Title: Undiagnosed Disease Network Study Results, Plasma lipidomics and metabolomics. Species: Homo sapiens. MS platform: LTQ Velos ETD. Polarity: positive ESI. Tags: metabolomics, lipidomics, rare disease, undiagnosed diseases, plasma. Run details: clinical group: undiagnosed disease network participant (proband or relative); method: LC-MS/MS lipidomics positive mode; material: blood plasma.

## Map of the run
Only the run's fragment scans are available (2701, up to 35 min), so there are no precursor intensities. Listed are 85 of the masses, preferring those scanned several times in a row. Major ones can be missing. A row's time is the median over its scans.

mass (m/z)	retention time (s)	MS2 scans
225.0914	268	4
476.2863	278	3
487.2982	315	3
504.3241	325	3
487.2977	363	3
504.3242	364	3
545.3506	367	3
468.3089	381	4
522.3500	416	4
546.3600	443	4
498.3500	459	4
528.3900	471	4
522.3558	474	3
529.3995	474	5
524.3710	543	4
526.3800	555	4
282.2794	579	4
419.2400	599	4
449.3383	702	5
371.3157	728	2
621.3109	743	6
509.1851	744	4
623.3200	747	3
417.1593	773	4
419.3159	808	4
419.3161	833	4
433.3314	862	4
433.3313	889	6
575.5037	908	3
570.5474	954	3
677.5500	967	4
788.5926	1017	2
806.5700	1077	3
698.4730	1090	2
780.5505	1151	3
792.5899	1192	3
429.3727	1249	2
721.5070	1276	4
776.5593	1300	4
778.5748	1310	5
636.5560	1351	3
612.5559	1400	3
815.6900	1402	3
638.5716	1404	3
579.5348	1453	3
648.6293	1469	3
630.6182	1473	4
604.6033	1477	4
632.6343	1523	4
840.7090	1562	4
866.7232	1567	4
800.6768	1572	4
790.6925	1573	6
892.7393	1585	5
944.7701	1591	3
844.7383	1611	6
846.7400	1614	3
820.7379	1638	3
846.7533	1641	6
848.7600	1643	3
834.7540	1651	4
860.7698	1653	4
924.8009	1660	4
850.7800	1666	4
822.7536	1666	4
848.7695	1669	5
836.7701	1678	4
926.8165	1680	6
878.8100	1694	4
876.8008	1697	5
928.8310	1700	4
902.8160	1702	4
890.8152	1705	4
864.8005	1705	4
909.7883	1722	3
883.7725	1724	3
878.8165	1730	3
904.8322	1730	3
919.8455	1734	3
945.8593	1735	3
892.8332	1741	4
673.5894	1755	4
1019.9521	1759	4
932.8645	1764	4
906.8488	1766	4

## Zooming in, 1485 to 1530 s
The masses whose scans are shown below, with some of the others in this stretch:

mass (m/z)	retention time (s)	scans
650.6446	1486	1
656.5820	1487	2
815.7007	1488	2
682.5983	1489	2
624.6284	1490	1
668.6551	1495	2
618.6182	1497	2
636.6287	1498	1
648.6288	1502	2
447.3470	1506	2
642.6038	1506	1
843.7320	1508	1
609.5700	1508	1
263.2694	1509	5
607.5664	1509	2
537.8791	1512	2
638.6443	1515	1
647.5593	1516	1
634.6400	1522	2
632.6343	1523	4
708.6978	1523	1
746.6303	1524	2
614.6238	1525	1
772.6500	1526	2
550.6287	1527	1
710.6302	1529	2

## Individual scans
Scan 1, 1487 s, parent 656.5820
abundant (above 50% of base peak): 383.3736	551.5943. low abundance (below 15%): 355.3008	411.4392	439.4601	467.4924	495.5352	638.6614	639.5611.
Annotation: Ion formula C39H78NO6+; adduct and structure open. A better scan would help confirm this.

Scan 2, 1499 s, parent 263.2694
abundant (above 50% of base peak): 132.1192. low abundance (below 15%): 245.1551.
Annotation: Tentative composition C14H35N2O2+. A better scan would help confirm this. Much of the strong signal is not assigned to this ion.

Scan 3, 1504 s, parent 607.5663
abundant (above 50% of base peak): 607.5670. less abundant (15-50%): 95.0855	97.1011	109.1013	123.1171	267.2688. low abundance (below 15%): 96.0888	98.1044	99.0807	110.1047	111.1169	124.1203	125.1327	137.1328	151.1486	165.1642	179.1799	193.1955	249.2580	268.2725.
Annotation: Ion formula C39H75O4+; adduct and structure open. Likely class: Glycerolipids.
Annotated peaks:
  607.5670 precursor
  267.2688 C18H35O+
  249.2580 C18H33+
  179.1799 C13H23+
  165.1642 C12H21+
  151.1486 C11H19+
  137.1328 C10H17+
  125.1327 C9H17+
  123.1171 C9H15+
  111.1169 C8H15+
  109.1013 C8H13+
  97.1011 C7H13+
  95.0855 C7H11+

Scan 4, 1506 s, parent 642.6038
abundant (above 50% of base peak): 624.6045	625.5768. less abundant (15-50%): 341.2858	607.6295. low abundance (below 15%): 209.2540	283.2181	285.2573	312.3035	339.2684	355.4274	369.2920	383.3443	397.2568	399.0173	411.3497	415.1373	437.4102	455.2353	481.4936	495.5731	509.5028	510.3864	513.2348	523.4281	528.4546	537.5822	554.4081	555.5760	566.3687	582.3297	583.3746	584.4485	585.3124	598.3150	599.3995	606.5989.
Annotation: Ion formula C39H80NO5+; adduct and structure open.

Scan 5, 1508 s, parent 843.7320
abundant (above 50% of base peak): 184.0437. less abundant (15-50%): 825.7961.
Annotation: Tentative composition C49H100N2O6P+. A better scan would help confirm this.

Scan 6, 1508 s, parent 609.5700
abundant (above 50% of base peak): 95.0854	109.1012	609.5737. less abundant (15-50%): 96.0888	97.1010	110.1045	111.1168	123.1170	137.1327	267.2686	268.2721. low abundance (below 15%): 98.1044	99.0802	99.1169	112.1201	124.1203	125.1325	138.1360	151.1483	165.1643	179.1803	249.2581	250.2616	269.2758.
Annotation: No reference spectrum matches. No formula scored well. Low-mass fragments fit 151.1483 C11H19+, 137.1327 C10H17+, 125.1325 C9H17+, 123.1170 C9H15+, 111.1168 C8H15+, 109.1012 C8H13+, 97.1010 C7H13+, 95.0854 C7H11+.

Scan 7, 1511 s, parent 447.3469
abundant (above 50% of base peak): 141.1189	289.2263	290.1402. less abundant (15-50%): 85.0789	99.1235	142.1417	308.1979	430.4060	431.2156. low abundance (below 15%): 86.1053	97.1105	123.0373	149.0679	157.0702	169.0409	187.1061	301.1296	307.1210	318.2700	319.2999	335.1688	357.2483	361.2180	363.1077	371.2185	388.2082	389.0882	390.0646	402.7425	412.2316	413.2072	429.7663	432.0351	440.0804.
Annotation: Tentative composition C28H47O4+. A better scan would help confirm this. Much of the strong signal is not assigned to this ion.

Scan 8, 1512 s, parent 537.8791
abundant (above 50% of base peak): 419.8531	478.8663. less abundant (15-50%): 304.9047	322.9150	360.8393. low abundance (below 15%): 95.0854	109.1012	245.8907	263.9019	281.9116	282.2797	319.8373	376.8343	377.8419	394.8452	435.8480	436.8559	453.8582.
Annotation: Likely inorganic or metal-containing ion.

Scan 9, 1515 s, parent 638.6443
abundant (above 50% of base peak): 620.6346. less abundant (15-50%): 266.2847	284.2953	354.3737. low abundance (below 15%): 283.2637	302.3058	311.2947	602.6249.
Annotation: Likely the lipid Cer 41:0;O2 (C41H83NO3, [M+H]+).
Annotated peaks:
  620.6346 C41H82NO2+ (H2O lost)
  602.6249 C41H80NO+ (2 H2O lost)
  354.3737 C23H48NO+
  311.2947 C20H39O2+
  302.3058 C18H40NO2+
  284.2953 C18H38NO+
  283.2637 C18H35O2+
  266.2847 C18H36N+

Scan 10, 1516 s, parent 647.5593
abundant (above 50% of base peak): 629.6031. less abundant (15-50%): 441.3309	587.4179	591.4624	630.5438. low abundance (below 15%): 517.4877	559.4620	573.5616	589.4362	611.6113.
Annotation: Tentative composition C39H76NaO5+. Another ion of the same compound would help confirm this.

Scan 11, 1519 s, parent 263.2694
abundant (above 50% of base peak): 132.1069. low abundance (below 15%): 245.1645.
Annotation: Tentative composition C14H35N2O2+. A better scan would help confirm this. Much of the strong signal is not assigned to this ion.

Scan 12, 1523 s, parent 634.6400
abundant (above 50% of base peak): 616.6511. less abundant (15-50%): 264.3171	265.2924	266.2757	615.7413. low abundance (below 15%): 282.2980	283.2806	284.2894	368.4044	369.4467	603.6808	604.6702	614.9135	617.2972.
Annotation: Tentative composition C42H82NO2+. The selected precursor is its M+2 isotope peak.

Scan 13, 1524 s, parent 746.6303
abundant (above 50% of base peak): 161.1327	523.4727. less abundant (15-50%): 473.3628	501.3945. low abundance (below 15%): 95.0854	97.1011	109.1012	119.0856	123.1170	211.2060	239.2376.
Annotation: Ion C46H84NO6+, likely [M+NH4]+ of C46H80O6; structure open.
Candidates for C46H80O6 [M+NH4]+, with the chance of each:
  CCCCCCCCCCCCCCCC(=O)OCC(COC(=O)CCCCCCCCCCCCC)OC(=O)C(C)c1ccc(CC(C)C)cc1 (in silico) 0.15
  CCCCCCCCCCCCCCCC(=O)OCC(COC(=O)C(C)c1ccc(CC(C)C)cc1)OC(=O)CCCCCCCCCCCCC (in silico) 0.04
  other 0.81
Annotated peaks:
  523.4727 C33H63O4+
  501.3945 C32H53O4+
  473.3628 C30H49O4+
  239.2376 C16H31O+
  211.2060 C14H27O+
  161.1327 C12H17+
  109.1012 C8H13+
  95.0854 C7H11+

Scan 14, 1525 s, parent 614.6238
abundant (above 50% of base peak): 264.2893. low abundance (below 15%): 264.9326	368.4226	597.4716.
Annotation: Tentative composition C42H80NO+. Another ion of the same compound would help confirm this. Much of the strong signal is not assigned to this ion.

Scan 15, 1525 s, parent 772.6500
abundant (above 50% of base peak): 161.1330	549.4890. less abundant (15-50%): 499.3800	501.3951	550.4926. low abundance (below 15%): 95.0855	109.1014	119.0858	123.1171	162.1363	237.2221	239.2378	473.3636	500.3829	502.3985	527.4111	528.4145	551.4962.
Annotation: Tentative composition C49H87O6+. The selected precursor is its M+1 isotope peak.

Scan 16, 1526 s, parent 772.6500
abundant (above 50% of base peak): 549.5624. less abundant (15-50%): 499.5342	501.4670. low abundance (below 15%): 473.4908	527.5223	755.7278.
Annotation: Tentative composition C49H87O6+.

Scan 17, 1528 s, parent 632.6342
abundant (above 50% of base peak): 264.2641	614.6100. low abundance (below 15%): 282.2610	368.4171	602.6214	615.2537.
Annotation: Tentative composition C42H82NO2+. Much of the strong signal is not assigned to this ion.

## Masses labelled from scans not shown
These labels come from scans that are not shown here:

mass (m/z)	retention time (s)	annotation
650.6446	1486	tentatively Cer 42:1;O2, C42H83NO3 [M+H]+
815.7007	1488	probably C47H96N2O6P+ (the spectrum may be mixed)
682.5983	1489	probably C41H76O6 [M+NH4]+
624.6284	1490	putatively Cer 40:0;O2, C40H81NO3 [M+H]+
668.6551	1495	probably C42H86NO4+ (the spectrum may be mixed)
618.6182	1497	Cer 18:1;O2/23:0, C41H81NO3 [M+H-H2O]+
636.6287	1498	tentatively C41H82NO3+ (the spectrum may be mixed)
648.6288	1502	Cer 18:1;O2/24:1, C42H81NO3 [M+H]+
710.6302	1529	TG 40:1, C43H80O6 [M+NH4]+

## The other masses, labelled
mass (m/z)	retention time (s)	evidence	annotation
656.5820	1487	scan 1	probably C39H78NO6+
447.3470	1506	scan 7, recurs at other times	tentatively C28H47O4+ (the spectrum may be mixed) (perhaps background, or a peak's tail)
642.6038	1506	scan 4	probably C39H80NO5+
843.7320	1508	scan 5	tentatively C49H100N2O6P+
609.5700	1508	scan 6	no label
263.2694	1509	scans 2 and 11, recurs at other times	tentatively C14H35N2O2+ (the spectrum may be mixed) (perhaps background, or a peak's tail)
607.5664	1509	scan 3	C39H75O4+
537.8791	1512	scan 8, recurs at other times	probably an inorganic or metal-containing ion (perhaps background, or a peak's tail)
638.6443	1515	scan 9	likely Cer 41:0;O2, C41H83NO3 [M+H]+
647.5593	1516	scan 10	tentatively C39H76NaO5+
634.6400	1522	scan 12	perhaps an isotope peak of C42H82NO2+
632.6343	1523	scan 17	tentatively C42H82NO2+ (the spectrum may be mixed)
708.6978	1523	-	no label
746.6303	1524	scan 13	probably C46H80O6 [M+NH4]+
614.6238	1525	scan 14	tentatively C42H80NO+ (the spectrum may be mixed)
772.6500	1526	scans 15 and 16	perhaps an isotope peak of C49H87O6+
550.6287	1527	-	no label